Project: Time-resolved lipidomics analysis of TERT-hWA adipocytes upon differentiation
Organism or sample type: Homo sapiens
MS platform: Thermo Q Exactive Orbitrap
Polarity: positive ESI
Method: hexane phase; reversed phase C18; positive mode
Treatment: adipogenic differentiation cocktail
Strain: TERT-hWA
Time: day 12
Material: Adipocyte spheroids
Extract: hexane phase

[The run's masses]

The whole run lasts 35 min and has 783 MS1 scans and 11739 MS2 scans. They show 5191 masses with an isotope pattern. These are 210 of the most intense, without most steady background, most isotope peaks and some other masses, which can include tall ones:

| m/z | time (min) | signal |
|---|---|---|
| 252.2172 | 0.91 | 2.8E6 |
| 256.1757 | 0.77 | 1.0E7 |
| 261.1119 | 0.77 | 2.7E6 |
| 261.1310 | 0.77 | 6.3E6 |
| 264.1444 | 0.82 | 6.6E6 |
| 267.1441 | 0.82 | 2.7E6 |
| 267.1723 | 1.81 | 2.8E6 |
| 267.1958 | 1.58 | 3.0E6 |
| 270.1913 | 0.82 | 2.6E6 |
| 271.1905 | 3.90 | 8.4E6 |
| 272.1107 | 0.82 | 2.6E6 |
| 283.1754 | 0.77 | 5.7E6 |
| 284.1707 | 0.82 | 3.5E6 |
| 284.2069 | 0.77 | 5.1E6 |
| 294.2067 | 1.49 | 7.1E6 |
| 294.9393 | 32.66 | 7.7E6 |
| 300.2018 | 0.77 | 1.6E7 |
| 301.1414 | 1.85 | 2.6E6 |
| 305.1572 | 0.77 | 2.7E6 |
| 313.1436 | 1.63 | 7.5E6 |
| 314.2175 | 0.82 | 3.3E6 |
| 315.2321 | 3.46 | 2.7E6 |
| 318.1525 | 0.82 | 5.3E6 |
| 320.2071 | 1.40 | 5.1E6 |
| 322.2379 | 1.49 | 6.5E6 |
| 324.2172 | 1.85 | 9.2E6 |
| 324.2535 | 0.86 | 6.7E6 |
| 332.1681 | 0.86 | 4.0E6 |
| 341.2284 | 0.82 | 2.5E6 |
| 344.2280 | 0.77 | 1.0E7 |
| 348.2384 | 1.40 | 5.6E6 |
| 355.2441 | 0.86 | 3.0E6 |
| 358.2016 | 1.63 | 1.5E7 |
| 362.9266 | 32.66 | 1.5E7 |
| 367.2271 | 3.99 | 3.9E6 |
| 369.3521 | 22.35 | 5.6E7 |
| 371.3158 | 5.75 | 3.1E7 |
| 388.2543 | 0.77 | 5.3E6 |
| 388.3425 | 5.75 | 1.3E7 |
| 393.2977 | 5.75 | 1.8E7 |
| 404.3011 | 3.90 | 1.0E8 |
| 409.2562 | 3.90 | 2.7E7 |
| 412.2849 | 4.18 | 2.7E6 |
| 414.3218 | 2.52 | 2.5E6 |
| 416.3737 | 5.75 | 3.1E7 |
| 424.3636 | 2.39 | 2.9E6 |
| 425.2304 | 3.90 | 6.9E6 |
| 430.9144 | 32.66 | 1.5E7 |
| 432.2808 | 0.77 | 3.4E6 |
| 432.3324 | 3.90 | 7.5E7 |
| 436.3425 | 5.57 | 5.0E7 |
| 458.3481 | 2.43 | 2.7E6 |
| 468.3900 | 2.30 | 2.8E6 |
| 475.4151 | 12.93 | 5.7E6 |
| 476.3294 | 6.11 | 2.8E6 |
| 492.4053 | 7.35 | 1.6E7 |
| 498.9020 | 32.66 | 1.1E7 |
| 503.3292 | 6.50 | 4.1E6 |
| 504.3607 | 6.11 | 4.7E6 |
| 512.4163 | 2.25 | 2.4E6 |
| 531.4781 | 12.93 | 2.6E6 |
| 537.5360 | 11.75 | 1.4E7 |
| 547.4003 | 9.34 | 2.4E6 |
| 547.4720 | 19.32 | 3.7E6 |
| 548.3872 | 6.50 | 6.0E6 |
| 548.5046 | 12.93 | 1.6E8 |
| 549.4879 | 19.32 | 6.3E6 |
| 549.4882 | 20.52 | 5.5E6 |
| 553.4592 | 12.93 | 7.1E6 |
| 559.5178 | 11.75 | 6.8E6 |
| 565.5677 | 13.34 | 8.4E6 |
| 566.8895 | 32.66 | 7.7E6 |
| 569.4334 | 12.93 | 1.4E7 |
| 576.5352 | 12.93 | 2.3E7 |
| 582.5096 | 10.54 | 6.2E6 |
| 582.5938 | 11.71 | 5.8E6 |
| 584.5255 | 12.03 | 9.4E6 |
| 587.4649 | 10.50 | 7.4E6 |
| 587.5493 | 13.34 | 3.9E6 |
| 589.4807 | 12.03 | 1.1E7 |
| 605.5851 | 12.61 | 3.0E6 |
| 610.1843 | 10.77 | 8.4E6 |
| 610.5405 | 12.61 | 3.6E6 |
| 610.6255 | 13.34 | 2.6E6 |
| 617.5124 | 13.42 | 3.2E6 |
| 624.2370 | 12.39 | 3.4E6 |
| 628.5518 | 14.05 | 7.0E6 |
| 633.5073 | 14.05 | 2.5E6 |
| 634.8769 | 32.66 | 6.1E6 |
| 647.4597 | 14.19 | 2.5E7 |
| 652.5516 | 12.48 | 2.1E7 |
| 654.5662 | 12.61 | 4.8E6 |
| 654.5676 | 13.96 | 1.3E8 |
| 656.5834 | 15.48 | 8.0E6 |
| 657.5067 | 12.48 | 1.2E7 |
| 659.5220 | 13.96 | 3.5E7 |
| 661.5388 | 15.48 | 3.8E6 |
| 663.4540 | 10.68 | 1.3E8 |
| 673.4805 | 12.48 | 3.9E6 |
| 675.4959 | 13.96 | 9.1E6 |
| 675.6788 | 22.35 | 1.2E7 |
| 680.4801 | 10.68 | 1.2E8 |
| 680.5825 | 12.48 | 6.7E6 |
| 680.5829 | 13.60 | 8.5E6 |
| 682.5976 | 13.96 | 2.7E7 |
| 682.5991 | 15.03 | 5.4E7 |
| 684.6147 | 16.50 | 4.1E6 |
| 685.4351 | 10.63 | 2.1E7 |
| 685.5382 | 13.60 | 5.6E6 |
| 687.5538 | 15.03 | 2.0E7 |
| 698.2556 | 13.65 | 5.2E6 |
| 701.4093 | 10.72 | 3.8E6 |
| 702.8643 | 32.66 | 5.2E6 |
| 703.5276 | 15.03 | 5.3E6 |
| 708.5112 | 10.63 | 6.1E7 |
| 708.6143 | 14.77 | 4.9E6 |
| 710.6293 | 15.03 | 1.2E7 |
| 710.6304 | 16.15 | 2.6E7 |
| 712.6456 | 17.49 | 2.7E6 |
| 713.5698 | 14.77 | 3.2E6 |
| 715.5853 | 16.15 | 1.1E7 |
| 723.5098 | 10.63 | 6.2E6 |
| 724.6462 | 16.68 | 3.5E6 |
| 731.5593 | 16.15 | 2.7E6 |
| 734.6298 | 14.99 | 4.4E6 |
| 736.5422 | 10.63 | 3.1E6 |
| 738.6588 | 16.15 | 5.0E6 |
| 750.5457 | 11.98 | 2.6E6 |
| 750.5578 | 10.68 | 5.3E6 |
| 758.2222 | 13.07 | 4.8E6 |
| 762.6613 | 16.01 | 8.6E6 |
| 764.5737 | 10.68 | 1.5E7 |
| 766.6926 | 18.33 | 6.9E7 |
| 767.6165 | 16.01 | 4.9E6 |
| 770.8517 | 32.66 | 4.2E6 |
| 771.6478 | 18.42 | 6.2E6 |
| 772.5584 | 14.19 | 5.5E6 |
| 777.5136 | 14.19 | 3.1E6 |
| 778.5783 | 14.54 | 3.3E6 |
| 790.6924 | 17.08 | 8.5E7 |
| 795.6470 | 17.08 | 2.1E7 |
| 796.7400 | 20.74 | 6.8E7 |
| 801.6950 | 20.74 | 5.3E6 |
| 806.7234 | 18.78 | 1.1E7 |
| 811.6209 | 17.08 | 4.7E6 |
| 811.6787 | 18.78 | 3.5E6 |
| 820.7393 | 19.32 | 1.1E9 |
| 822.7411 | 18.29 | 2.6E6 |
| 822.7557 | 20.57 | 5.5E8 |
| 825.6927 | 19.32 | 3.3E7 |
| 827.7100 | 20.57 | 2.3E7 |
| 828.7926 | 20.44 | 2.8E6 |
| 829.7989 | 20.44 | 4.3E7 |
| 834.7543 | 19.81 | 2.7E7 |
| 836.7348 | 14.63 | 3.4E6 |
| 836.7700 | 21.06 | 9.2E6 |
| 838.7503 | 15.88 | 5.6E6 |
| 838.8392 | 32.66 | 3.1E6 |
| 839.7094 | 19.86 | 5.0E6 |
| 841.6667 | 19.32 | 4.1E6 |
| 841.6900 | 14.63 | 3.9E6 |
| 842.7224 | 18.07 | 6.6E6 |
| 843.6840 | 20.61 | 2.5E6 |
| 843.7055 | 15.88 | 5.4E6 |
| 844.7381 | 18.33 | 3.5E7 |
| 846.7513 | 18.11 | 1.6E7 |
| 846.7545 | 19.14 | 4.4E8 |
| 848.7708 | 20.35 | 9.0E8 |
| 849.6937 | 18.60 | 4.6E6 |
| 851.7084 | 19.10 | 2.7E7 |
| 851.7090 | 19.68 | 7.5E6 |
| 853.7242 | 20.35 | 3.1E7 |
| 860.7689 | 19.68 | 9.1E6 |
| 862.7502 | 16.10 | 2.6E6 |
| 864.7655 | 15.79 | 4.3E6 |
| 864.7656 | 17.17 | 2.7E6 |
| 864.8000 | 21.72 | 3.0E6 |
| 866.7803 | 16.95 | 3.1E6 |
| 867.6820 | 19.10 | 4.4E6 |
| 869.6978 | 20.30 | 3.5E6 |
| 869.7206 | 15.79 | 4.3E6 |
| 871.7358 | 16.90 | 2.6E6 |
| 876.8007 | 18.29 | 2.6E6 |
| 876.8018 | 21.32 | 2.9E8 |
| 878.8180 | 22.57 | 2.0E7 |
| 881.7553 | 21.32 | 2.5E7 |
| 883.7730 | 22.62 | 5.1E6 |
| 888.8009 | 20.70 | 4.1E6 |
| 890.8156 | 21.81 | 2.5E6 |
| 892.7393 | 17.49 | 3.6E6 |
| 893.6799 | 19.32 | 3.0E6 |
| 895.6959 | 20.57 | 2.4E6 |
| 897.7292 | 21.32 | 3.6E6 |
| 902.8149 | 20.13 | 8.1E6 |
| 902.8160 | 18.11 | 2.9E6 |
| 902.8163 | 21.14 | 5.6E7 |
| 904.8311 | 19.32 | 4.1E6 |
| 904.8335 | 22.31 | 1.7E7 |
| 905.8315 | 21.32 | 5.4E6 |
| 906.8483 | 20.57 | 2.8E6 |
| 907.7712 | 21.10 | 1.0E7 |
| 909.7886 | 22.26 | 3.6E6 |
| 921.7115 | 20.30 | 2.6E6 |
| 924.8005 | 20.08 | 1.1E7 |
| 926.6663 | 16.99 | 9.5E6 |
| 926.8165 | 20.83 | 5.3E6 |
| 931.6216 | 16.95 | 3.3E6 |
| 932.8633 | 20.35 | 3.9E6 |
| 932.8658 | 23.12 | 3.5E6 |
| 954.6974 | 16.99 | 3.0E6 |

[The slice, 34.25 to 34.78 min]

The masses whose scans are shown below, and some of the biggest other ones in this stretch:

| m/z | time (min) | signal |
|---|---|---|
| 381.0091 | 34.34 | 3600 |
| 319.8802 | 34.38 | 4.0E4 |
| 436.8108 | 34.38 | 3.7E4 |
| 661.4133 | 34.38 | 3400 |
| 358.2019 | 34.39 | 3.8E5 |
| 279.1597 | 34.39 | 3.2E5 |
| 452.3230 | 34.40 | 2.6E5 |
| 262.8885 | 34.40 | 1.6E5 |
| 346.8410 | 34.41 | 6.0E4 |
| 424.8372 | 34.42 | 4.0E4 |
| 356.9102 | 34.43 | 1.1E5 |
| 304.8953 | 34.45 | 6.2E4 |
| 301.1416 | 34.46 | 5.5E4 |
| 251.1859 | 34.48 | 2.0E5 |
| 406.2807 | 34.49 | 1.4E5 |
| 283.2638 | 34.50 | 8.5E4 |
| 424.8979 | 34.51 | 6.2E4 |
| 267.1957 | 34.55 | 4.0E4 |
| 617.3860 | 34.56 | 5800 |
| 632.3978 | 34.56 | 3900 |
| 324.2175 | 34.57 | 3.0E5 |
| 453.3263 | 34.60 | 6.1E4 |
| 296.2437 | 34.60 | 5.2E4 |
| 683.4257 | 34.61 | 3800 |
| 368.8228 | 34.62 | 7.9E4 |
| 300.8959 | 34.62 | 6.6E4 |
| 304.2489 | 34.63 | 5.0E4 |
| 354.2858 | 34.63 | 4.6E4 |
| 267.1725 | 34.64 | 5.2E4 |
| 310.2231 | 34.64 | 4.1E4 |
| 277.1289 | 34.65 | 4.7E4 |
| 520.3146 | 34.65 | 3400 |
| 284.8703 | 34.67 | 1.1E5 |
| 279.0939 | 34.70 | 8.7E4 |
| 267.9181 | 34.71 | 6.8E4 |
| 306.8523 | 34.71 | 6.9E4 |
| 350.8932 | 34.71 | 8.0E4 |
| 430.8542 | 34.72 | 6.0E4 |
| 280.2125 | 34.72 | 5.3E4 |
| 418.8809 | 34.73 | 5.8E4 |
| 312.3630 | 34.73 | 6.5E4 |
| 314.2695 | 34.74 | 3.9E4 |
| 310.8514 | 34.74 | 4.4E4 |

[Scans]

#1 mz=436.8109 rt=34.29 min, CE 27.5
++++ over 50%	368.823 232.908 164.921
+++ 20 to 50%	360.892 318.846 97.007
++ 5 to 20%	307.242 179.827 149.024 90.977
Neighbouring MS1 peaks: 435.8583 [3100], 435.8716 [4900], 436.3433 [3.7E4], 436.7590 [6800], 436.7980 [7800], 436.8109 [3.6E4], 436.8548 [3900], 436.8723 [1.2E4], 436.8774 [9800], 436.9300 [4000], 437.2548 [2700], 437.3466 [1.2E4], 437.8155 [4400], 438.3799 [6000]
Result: Likely inorganic or metal-containing ion. The spectrum may be mixed.

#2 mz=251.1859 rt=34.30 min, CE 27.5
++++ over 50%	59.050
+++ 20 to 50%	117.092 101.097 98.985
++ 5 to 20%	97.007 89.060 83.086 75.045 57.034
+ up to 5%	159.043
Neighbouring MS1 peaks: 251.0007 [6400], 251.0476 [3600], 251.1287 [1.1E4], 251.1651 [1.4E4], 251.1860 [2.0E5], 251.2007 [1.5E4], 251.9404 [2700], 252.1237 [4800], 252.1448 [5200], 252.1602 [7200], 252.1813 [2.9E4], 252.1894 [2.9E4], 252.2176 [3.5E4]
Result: C12H27O5+; most likely C12H26O5 as [M+H]+. No structure assigned. Likely class: Organooxygen compounds.
Fragment ions: 57.034 C3H5O+ | 59.050 C3H7O+ | 75.045 C3H7O2+ | 83.086 C6H11+ | 89.060 C4H9O2+ | 101.097 C6H13O+ | 117.092 C6H13O2+
Ranked candidates for C12H26O5 [M+H]+: Tetrapropylene glycol, CC(O)COC(C)COC(C)COC(C)CO: 0.31 | 1-[2-[2-(2-hydroxypropoxy)propoxy]propoxy]propan-2-ol, CC(O)COCC(C)OCC(C)OCC(C)O: 0.06 | 3-[3-[3-(3-hydroxypropoxy)propoxy]propoxy]propan-1-ol, OCCCOCCCOCCCOCCCO: 0.05 | CC(O)COC(C)COCC(C)OCC(C)O: 0.03 | none of these: 0.55

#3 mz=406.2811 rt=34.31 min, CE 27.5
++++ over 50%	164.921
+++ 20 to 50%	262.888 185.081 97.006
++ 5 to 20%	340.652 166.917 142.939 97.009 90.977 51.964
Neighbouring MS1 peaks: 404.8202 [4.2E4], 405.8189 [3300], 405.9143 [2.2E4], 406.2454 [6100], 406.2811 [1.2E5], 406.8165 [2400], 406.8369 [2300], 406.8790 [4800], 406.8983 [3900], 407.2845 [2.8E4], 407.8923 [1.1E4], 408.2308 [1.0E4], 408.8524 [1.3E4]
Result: Tentative composition C20H40NO7+. The call may need more than this one scan. Much of the strong signal is not assigned to this ion.

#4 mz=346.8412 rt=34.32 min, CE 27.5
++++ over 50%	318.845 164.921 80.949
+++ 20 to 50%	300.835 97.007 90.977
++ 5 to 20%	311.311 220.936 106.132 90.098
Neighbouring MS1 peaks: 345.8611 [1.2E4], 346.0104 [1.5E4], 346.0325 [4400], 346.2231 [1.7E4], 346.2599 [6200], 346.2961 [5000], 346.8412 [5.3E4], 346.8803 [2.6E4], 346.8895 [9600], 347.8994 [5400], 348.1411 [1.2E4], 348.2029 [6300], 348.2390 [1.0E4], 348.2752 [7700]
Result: Likely inorganic or metal-containing ion.

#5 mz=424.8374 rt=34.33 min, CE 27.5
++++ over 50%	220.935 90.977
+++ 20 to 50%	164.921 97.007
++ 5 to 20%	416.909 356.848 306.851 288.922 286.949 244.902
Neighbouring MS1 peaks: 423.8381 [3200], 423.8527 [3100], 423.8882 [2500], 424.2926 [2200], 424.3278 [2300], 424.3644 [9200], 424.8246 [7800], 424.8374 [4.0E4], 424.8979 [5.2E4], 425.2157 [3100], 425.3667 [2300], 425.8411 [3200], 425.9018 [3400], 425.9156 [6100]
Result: Likely inorganic or metal-containing ion. The spectrum may be mixed.

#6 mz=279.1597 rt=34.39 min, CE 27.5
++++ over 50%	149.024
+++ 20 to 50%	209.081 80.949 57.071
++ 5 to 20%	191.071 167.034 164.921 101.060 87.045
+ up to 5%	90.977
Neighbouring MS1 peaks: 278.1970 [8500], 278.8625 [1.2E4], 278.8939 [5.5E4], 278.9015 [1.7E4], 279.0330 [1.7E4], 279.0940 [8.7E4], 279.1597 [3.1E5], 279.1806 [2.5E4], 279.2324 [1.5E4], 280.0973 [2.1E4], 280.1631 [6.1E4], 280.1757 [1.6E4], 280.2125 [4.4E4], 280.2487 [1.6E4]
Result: C16H23O4+; most likely C16H22O4 as [M+H]+. No structure assigned. Likely class: Benzene and substituted derivatives.
Fragment ions: 57.071 C4H9+ | 87.045 C4H7O2+ | 101.060 C5H9O2+ | 149.024 C8H5O3+ | 167.034 C8H7O4+ | 191.071 C11H11O3+ loss of C5H12O | 209.081 C11H13O4+ loss of C5H10
Ranked candidates for C16H22O4 [M+H]+: 2-O-pentan-2-yl 1-O-propyl benzene-1,2-dicarboxylate, CCCOC(=O)c1ccccc1C(=O)OC(C)CCC: 0.06 | Dibutyl phthalate, CCCCOC(=O)c1ccccc1C(=O)OCCCC: 0.04 | Diisobutyl phthalate, CC(C)COC(=O)c1ccccc1C(=O)OCC(C)C: 0.03 | none of these: 0.87

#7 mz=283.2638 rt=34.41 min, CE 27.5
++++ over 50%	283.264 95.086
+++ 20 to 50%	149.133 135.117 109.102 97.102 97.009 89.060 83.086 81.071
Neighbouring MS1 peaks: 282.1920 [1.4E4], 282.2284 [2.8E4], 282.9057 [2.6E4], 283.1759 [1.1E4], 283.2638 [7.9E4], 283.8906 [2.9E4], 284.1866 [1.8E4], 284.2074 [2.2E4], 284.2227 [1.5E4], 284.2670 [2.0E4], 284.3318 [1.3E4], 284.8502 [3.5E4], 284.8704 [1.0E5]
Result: Ion formula C18H35O2+; adduct and structure open.
Fragment ions: 81.071 C6H9+ | 83.086 C6H11+ | 95.086 C7H11+ | 97.102 C7H13+ | 109.102 C8H13+ | 135.117 C10H15+ | 149.133 C11H17+ | 283.264 C18H35O2+ (precursor)

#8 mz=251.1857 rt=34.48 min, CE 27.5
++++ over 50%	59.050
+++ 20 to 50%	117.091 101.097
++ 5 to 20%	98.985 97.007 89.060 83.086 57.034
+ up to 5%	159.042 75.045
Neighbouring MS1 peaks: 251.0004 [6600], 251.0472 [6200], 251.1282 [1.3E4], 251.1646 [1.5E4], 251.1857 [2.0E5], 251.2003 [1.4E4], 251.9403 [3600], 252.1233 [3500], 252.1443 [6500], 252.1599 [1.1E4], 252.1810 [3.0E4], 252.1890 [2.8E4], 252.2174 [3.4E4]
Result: C12H27O5+; most likely C12H26O5 as [M+H]+. No structure assigned. Likely class: Organooxygen compounds.
Fragment ions: 57.034 C3H5O+ | 59.050 C3H7O+ | 75.045 C3H7O2+ | 83.086 C6H11+ | 89.060 C4H9O2+ | 101.097 C6H13O+ | 117.091 C6H13O2+
Ranked candidates for C12H26O5 [M+H]+: Tetrapropylene glycol, CC(O)COC(C)COC(C)COC(C)CO: 0.31 | 1-[2-[2-(2-hydroxypropoxy)propoxy]propoxy]propan-2-ol, CC(O)COCC(C)OCC(C)OCC(C)O: 0.06 | 3-[3-[3-(3-hydroxypropoxy)propoxy]propoxy]propan-1-ol, OCCCOCCCOCCCOCCCO: 0.05 | CC(O)COC(C)COCC(C)OCC(C)O: 0.03 | none of these: 0.55

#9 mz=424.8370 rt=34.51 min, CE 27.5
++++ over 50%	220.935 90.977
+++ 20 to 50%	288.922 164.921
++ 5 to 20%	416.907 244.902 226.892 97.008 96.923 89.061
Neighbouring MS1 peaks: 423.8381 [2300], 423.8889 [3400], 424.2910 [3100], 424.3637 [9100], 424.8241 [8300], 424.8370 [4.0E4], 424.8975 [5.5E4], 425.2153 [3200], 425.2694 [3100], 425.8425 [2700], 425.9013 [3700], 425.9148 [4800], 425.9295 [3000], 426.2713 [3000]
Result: Likely inorganic or metal-containing ion. The spectrum may be mixed.

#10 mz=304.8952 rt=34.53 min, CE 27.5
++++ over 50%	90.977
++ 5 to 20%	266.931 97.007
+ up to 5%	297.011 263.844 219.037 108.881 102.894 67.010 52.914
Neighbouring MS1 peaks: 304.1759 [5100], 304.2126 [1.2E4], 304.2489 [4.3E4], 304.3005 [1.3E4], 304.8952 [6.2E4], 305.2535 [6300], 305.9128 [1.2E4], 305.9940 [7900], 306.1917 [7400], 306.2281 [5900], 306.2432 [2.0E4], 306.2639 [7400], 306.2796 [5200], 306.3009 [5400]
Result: Likely inorganic or metal-containing ion.

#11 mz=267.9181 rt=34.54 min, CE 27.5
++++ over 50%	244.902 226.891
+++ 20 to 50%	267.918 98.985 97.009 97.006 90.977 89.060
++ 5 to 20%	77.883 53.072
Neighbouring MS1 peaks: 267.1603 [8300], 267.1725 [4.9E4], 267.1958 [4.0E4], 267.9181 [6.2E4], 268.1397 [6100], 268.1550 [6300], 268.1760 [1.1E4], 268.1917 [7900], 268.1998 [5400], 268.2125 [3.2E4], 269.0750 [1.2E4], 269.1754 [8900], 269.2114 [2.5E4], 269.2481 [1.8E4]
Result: Likely inorganic or metal-containing ion. This scan alone may not settle the call. The spectrum may be mixed.

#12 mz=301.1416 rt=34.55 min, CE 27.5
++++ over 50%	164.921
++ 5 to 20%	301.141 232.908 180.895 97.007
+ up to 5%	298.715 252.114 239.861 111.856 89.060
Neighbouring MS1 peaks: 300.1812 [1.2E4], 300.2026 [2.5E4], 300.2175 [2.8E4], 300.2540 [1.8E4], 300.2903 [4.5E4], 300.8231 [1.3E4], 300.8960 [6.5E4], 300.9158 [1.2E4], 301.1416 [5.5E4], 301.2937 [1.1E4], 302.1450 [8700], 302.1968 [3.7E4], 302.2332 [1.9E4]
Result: Ion formula C16H22NaO4+; adduct and structure open. Another ion of the same compound would help confirm this. Much of the strong signal is not assigned to this ion. The spectrum may be mixed.

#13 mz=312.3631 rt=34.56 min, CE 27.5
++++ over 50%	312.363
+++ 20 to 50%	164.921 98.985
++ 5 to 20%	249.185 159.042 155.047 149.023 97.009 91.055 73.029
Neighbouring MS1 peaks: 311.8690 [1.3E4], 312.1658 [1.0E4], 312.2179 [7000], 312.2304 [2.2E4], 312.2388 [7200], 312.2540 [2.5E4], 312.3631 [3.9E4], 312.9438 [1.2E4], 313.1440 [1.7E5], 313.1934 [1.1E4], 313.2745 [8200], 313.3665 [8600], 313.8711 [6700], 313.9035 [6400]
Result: Tentative composition C21H46N+. The call may need more than this one scan. The spectrum may be mixed.

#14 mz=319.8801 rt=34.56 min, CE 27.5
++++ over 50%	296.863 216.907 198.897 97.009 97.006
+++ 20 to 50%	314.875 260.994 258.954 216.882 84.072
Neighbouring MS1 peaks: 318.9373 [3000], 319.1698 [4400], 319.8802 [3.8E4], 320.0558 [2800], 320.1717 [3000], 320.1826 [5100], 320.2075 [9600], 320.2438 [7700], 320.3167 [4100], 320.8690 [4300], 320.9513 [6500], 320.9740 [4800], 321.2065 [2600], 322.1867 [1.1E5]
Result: Likely inorganic or metal-containing ion. The spectrum may be mixed.

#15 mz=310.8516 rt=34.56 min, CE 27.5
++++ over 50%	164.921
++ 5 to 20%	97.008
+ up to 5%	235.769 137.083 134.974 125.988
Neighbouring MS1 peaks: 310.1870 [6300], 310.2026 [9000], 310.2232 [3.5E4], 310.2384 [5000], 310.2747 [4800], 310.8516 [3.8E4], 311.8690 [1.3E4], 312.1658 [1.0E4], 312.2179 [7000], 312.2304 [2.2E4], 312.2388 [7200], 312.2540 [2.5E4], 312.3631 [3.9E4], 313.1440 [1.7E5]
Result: Likely inorganic or metal-containing ion. This scan alone may not settle the call.

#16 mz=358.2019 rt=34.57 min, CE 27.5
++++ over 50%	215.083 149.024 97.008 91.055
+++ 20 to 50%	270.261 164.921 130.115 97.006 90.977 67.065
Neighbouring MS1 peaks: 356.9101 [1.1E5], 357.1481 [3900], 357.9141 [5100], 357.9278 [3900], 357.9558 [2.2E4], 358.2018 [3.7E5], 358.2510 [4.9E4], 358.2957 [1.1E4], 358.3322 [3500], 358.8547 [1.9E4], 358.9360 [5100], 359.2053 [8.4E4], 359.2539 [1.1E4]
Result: Tentative composition C21H28NO4+. This scan alone may not settle the call. Much of the strong signal is not assigned to this ion.

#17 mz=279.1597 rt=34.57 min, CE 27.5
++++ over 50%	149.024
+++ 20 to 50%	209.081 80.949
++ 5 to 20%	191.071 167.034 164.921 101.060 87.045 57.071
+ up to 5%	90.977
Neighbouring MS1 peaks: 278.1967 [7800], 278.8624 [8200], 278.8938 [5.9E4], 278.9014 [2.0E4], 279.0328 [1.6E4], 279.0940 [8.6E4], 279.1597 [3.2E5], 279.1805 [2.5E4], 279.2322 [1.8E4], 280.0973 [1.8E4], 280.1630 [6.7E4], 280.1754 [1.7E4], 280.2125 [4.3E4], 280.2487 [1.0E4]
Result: C16H23O4+; most likely C16H22O4 as [M+H]+. No structure assigned. Likely class: Benzene and substituted derivatives.
Fragment ions: 57.071 C4H9+ | 87.045 C4H7O2+ | 101.060 C5H9O2+ | 149.024 C8H5O3+ | 167.034 C8H7O4+ | 191.071 C11H11O3+ loss of C5H12O | 209.081 C11H13O4+ loss of C5H10
Ranked candidates for C16H22O4 [M+H]+: 2-O-pentan-2-yl 1-O-propyl benzene-1,2-dicarboxylate, CCCOC(=O)c1ccccc1C(=O)OC(C)CCC: 0.06 | Dibutyl phthalate, CCCCOC(=O)c1ccccc1C(=O)OCCCC: 0.04 | Diisobutyl phthalate, CC(C)COC(=O)c1ccccc1C(=O)OCC(C)C: 0.03 | none of these: 0.87

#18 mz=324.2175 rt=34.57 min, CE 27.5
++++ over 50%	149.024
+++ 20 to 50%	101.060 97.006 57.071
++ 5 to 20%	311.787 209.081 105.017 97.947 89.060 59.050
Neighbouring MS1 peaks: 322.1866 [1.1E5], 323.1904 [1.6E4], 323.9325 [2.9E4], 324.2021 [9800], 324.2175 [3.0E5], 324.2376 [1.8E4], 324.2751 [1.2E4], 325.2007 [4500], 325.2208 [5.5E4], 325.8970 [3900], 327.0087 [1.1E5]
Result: C18H30NO4+; most likely C18H26O4 as [M+NH4]+. No structure assigned. Likely class: Benzene and substituted derivatives.
Fragment ions: 57.071 C4H9+ | 59.050 C3H7O+ | 101.060 C5H9O2+ | 149.024 C8H5O3+ | 209.081 C11H13O4+
Ranked candidates for C18H26O4 [M+NH4]+: 2-O-heptyl 1-O-propyl benzene-1,2-dicarboxylate, CCCCCCCOC(=O)c1ccccc1C(=O)OCCC: 0.16 | CCCOC(=O)c1ccccc1C(=O)OC(C(C)C)C(C)C: 0.06 | 4-O-heptyl 1-O-propyl benzene-1,4-dicarboxylate, CCCCCCCOC(=O)c1ccc(C(=O)OCCC)cc1: 0.05 | 3-O-heptyl 1-O-propyl benzene-1,3-dicarboxylate, CCCCCCCOC(=O)c1cccc(C(=O)OCCC)c1: 0.03 | none of these: 0.70

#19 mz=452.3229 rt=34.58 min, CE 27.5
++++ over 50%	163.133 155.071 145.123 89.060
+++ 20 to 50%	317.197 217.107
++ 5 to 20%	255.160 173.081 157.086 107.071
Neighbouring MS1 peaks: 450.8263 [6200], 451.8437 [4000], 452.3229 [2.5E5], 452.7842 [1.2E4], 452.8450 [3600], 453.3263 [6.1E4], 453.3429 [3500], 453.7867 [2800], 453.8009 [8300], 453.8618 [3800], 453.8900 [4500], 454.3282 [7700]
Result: Tentatively Bis[2-(2-butoxyethoxy)ethyl] hexandioate, CCCCOCCOCCOC(=O)CCCCC(=O)OCCOCCOCCCC (C22H42O8, [M+NH4]+).
Fragment ions: 89.060 C4H9O2+ | 107.071 C4H11O3+ | 145.123 C8H17O2+ | 155.071 C8H11O3+ | 157.086 C8H13O3+ | 163.133 C8H19O3+ | 173.081 C8H13O4+ | 217.107 C10H17O5+
Ranked candidates for C22H42O8 [M+NH4]+: Bis[2-(2-butoxyethoxy)ethyl] hexandioate, CCCCOCCOCCOC(=O)CCCCC(=O)OCCOCCOCCCC: 0.69 | none of these: 0.31

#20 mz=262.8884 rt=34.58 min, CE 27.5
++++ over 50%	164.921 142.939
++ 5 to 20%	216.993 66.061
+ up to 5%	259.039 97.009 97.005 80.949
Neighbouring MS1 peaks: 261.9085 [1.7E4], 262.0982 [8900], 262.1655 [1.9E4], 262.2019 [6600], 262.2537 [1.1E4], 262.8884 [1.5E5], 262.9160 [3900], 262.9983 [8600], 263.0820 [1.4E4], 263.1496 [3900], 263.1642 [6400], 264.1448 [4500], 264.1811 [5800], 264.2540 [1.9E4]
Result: Likely inorganic or metal-containing ion.

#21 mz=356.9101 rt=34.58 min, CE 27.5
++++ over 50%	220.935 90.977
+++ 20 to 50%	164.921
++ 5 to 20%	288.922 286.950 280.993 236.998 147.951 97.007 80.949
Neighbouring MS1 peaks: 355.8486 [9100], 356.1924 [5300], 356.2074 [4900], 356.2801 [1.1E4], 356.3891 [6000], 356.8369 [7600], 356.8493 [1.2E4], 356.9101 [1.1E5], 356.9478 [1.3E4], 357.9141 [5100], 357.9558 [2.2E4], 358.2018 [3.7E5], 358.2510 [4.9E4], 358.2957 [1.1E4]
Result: Likely inorganic or metal-containing ion.

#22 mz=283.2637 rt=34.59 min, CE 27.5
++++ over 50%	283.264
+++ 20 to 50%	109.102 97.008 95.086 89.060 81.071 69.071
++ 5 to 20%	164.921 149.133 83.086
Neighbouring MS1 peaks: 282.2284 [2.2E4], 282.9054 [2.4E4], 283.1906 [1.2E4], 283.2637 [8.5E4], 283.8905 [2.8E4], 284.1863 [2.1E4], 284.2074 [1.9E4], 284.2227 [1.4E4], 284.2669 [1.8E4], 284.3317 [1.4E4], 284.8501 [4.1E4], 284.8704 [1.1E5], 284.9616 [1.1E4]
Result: C18H35O2+; most likely C18H34O2 as [M+H]+. No structure assigned.
Fragment ions: 69.071 C5H9+ | 81.071 C6H9+ | 83.086 C6H11+ | 95.086 C7H11+ | 109.102 C8H13+ | 149.133 C11H17+ | 283.264 C18H35O2+ (precursor)

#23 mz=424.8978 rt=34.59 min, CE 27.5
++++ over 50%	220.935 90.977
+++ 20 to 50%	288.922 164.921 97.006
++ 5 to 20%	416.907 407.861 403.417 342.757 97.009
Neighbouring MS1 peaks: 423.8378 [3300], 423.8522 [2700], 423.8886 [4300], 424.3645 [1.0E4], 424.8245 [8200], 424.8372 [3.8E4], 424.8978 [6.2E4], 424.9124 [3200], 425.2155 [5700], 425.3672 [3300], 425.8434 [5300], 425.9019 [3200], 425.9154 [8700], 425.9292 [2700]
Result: Likely inorganic or metal-containing ion. This scan alone may not settle the call. The spectrum may be mixed.

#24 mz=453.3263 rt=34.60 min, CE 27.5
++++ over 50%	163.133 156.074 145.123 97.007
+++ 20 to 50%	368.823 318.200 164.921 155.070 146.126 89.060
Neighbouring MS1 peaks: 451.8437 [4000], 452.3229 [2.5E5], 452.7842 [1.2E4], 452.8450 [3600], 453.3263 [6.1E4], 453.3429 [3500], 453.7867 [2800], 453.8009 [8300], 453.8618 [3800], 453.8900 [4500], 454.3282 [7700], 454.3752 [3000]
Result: Ion formula C22H46NO8+; adduct and structure open. The selected precursor is its M+1 isotope peak.

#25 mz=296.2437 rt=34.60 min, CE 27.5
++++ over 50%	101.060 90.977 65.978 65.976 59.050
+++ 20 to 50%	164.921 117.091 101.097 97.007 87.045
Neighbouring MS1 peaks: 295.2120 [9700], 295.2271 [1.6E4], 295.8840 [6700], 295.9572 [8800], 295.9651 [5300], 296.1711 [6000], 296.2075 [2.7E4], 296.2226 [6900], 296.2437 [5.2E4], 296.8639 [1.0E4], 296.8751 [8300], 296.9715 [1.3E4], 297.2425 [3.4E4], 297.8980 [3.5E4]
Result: Fragments with one fitting formula: 87.045 C4H7O2+, 59.050 C3H7O+. The spectrum may be mixed.

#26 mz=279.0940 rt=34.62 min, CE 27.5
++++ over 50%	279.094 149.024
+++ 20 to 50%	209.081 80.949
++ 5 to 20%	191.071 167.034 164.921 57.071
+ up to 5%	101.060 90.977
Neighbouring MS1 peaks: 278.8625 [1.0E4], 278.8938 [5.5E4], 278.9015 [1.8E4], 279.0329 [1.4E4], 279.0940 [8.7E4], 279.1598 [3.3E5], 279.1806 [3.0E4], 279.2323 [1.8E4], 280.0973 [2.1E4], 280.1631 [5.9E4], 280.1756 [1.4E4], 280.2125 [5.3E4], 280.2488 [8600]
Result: Tentative composition C18H16OP+. Much of the strong signal is not assigned to this ion. The spectrum may be mixed.

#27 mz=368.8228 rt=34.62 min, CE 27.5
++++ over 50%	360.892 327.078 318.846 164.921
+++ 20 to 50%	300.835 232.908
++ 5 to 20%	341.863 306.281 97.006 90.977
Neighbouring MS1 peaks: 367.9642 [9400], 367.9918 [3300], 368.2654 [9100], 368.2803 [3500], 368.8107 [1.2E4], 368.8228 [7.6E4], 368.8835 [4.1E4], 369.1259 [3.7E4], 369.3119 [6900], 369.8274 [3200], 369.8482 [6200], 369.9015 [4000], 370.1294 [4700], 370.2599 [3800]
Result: Likely inorganic or metal-containing ion. The spectrum may be mixed.

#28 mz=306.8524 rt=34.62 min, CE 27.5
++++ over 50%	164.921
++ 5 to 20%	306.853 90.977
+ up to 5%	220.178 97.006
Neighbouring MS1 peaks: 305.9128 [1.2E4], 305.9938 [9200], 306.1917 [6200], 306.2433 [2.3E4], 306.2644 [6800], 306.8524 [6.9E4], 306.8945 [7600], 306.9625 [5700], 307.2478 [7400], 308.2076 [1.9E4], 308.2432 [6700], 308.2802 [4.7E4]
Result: Likely inorganic or metal-containing ion.

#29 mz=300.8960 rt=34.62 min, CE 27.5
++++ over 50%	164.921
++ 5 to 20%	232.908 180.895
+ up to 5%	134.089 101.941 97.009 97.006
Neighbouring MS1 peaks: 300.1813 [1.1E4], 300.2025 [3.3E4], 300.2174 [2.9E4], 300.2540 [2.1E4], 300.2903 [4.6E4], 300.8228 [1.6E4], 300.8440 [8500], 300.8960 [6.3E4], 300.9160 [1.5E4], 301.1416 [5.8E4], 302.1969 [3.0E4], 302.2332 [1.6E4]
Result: Likely inorganic or metal-containing ion. The spectrum may be mixed.

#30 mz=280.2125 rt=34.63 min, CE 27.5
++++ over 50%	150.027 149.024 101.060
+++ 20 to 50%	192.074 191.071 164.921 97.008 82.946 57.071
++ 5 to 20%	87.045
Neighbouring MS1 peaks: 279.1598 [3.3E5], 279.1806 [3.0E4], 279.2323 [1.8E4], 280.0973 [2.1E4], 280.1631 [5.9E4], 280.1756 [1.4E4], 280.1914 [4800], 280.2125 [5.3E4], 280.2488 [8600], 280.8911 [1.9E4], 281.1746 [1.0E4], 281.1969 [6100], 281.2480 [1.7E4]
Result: Tentative composition C13H30NO5+. The spectrum may be mixed.

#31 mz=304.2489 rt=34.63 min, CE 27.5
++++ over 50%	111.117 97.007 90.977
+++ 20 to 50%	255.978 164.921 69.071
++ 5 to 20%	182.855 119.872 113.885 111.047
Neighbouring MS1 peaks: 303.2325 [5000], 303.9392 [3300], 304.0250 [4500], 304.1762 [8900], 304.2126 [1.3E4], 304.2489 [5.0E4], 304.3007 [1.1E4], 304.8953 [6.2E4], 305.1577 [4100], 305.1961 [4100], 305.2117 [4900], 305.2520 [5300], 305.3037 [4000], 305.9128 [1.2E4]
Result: Tentative composition C16H34NO4+. This scan alone may not settle the call. Much of the strong signal is not assigned to this ion. The spectrum may be mixed.

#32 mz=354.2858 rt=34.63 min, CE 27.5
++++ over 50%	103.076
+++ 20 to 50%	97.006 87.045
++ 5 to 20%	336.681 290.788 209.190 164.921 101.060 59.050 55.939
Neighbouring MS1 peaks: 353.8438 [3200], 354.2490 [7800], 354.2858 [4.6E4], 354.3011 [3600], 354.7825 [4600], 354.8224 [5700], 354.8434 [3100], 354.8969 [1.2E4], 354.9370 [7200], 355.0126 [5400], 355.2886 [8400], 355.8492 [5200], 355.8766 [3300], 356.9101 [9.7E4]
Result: Tentatively CCCCOCCOCCOCOCCOCCOCCCC (C17H36O6, [M+NH4]+). This scan alone may not settle the call.
Fragment ions: 59.050 C3H7O+ | 87.045 C4H7O2+ | 101.060 C5H9O2+ | 103.076 C5H11O2+ | 209.190 C14H25O+
Ranked candidates for C17H36O6 [M+NH4]+: CCCCOCCOCCOCOCCOCCOCCCC: 0.56 | none of these: 0.44

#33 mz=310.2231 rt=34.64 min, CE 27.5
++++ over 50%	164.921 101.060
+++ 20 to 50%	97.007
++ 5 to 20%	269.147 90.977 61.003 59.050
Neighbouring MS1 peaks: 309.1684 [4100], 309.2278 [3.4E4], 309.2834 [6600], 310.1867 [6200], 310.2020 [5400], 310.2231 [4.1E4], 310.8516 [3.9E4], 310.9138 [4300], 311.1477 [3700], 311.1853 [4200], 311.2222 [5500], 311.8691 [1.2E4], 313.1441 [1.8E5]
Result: Fragments with one fitting formula: 101.060 C5H9O2+, 59.050 C3H7O+.

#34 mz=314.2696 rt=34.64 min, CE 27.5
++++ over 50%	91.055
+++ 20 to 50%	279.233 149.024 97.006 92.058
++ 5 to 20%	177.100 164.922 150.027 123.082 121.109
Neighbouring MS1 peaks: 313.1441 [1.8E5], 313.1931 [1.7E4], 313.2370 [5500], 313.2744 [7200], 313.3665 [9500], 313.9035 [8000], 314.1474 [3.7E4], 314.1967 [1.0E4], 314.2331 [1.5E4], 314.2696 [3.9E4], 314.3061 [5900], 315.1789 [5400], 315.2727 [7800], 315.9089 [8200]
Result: A weak lead: FA 18:2;O, C18H32O3, [M+NH4]+. The spectrum may be mixed.
Fragment ions: 91.055 C7H7+ | 123.082 C8H11O+ | 279.233 C18H31O2+ loss of H2O + NH3

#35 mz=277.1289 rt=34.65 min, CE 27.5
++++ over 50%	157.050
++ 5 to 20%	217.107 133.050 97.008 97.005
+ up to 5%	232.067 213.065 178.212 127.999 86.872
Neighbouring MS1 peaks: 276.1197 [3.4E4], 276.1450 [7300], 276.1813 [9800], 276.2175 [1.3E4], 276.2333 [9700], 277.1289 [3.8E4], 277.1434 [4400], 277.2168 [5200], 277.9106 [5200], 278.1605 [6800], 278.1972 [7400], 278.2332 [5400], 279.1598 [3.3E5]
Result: Tentatively Triethyl citrate, CCOC(=O)CC(O)(CC(=O)OCC)C(=O)OCC (C12H20O7, [M+H]+). This scan alone may not settle the call.
Fragment ions: 133.050 C5H9O4+ | 157.050 C7H9O4+ | 217.107 C10H17O5+ loss of C2H4O2
Ranked candidates for C12H20O7 [M+H]+: Triethyl citrate, CCOC(=O)CC(O)(CC(=O)OCC)C(=O)OCC: 0.67 | diethyl 3-hydroxy-3-(2-methoxyacetyl)pentanedioate, CCOC(=O)CC(O)(CC(=O)OCC)C(=O)COC: 0.04 | none of these: 0.29

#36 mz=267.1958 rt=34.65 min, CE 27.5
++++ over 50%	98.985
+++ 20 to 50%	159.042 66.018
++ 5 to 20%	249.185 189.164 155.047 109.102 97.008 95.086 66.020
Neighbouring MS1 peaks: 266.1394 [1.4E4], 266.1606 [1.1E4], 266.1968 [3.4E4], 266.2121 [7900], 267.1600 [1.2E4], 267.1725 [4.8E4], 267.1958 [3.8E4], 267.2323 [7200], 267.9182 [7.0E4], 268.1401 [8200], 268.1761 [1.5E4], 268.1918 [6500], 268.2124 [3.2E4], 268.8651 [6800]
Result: C16H27O3+; most likely C16H26O3 as [M+H]+. No structure assigned. Much of the strong signal is not assigned to this ion. The spectrum may be mixed.

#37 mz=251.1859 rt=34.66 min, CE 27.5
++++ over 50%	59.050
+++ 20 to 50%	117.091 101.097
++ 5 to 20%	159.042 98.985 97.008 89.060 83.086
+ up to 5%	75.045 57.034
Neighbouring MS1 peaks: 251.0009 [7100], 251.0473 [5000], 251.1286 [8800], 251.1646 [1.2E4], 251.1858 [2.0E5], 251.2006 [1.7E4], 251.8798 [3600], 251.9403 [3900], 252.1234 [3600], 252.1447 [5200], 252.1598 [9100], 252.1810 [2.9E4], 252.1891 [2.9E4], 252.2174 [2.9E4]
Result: C12H27O5+; most likely C12H26O5 as [M+H]+. No structure assigned. Likely class: Organooxygen compounds.
Fragment ions: 57.034 C3H5O+ | 59.050 C3H7O+ | 75.045 C3H7O2+ | 83.086 C6H11+ | 89.060 C4H9O2+ | 101.097 C6H13O+ | 117.091 C6H13O2+
Ranked candidates for C12H26O5 [M+H]+: Tetrapropylene glycol, CC(O)COC(C)COC(C)COC(C)CO: 0.31 | 1-[2-[2-(2-hydroxypropoxy)propoxy]propoxy]propan-2-ol, CC(O)COCC(C)OCC(C)OCC(C)O: 0.06 | 3-[3-[3-(3-hydroxypropoxy)propoxy]propoxy]propan-1-ol, OCCCOCCCOCCCOCCCO: 0.05 | CC(O)COC(C)COCC(C)OCC(C)O: 0.03 | none of these: 0.55

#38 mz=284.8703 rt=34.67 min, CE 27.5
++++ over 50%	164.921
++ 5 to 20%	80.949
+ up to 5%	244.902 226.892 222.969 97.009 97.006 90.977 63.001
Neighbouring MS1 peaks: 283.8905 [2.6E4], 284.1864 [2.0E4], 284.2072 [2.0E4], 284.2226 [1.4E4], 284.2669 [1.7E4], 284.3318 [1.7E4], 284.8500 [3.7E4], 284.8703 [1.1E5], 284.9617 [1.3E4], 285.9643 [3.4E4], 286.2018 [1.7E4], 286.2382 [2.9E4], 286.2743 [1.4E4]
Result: Likely inorganic or metal-containing ion. The spectrum may be mixed.

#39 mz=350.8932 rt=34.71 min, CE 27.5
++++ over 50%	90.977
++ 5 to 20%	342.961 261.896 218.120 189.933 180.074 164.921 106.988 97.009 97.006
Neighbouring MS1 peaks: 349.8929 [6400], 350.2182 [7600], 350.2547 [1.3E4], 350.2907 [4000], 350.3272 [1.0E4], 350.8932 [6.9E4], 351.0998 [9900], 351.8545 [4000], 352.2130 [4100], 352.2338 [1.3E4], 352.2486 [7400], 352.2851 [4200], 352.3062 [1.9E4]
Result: Likely inorganic or metal-containing ion. This scan alone may not settle the call.

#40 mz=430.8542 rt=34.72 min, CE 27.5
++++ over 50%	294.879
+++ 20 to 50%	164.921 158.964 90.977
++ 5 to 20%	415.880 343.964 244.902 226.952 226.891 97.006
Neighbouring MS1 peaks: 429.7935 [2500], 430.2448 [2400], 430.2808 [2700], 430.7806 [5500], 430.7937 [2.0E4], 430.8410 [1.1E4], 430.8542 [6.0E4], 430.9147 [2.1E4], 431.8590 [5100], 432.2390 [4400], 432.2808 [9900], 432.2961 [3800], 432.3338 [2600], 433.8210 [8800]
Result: Likely inorganic or metal-containing ion.

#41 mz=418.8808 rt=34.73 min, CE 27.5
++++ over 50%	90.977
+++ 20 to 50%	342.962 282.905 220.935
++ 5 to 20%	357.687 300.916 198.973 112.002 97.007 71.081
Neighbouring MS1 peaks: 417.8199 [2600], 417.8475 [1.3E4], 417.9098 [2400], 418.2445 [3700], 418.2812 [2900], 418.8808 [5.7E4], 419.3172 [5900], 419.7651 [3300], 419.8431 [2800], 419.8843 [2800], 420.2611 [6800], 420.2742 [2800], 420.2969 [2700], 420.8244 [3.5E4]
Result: Likely inorganic or metal-containing ion.

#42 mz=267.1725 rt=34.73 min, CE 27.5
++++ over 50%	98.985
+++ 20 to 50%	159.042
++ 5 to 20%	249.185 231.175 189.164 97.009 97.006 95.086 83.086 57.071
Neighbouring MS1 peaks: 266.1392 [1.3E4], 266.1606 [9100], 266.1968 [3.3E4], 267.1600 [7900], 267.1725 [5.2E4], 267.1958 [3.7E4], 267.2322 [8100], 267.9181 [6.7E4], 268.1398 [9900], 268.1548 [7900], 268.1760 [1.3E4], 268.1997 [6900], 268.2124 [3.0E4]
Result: Tentative composition C12H28O4P+. The spectrum may be mixed.
Fragment ions: 57.071 C4H9+ | 83.086 C6H11+ | 95.086 C7H11+ | 97.006 CH6O3P+ | 98.985 H4O4P+
Ranked candidates for C12H27O4P [M+H]+: Tributyl phosphate, CCCCOP(=O)(OCCCC)OCCCC: 0.33 | Triisobutyl phosphate, CC(C)COP(=O)(OCC(C)C)OCC(C)C: 0.11 | none of these: 0.56

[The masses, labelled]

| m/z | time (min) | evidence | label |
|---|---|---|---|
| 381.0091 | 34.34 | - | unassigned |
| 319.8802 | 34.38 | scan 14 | probably an inorganic or metal-containing ion |
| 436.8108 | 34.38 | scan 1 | probably an inorganic or metal-containing ion |
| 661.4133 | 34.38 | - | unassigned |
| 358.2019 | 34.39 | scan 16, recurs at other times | tentatively C21H28NO4+ (the spectrum may be mixed) (perhaps background, or a peak's tail) |
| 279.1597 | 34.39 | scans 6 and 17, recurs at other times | probably C16H22O4 [M+H]+ (perhaps background, or a peak's tail) |
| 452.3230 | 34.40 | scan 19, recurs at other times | tentatively Bis[2-(2-butoxyethoxy)ethyl] hexandioate, C22H42O8 [M+NH4]+, usually a lab contaminant (perhaps background, or a peak's tail) |
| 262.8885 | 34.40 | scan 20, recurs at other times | probably an inorganic or metal-containing ion (perhaps background, or a peak's tail) |
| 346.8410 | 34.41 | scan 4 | probably an inorganic or metal-containing ion |
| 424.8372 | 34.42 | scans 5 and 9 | probably an inorganic or metal-containing ion |
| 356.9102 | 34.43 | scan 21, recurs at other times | probably an inorganic or metal-containing ion (perhaps background, or a peak's tail) |
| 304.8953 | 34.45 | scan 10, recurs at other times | probably an inorganic or metal-containing ion (perhaps background, or a peak's tail) |
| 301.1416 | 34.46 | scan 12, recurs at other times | probably C16H22NaO4+ (the spectrum may be mixed) (perhaps background, or a peak's tail) |
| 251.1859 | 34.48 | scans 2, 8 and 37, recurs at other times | probably C12H26O5 [M+H]+ (perhaps background, or a peak's tail) |
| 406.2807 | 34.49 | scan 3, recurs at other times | tentatively C20H40NO7+ (the spectrum may be mixed) (perhaps background, or a peak's tail) |
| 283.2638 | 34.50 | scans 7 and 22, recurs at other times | probably C18H34O2 [M+H]+ (perhaps background, or a peak's tail) |
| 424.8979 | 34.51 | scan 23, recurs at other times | probably an inorganic or metal-containing ion (perhaps background, or a peak's tail) |
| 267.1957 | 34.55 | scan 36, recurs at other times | probably C16H26O3 [M+H]+ (the spectrum may be mixed) (perhaps background, or a peak's tail) |
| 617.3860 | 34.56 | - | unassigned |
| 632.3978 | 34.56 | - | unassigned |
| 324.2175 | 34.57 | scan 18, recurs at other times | probably C18H26O4 [M+NH4]+ (perhaps background, or a peak's tail) |
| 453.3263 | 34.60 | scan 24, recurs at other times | perhaps an isotope peak of C22H46NO8+ (perhaps background, or a peak's tail) |
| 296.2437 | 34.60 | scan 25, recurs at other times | unassigned (perhaps background, or a peak's tail) |
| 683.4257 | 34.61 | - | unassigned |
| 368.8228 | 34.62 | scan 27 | probably an inorganic or metal-containing ion |
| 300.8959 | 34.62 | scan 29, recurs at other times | probably an inorganic or metal-containing ion (perhaps background, or a peak's tail) |
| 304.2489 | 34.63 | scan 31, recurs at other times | tentatively C16H34NO4+ (the spectrum may be mixed) (perhaps background, or a peak's tail) |
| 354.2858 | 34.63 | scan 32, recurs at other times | tentatively CCCCOCCOCCOCOCCOCCOCCCC, C17H36O6 [M+NH4]+, usually a lab contaminant (perhaps background, or a peak's tail) |
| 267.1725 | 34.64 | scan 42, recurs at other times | tentatively C12H28O4P+ (the spectrum may be mixed) (perhaps background, or a peak's tail) |
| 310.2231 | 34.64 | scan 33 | unassigned |
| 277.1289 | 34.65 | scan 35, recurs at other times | tentatively Triethyl citrate, C12H20O7 [M+H]+, usually a lab contaminant (perhaps background, or a peak's tail) |
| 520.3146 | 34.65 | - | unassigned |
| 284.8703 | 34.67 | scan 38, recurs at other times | probably an inorganic or metal-containing ion (perhaps background, or a peak's tail) |
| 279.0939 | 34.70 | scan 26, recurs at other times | tentatively C18H16OP+ (the spectrum may be mixed) (perhaps background, or a peak's tail) |
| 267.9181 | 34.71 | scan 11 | probably an inorganic or metal-containing ion |
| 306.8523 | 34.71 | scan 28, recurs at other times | probably an inorganic or metal-containing ion (perhaps background, or a peak's tail) |
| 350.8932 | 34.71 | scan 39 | probably an inorganic or metal-containing ion |
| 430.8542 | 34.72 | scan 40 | probably an inorganic or metal-containing ion |
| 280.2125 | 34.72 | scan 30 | tentatively C13H30NO5+ (the spectrum may be mixed) |
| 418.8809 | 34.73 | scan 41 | probably an inorganic or metal-containing ion |
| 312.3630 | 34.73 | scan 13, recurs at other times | tentatively C21H46N+ (the spectrum may be mixed) (perhaps background, or a peak's tail) |
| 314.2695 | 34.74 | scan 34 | tentatively FA 18:2;O, C18H32O3 [M+NH4]+ (the spectrum may be mixed) |
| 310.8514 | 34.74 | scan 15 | probably an inorganic or metal-containing ion |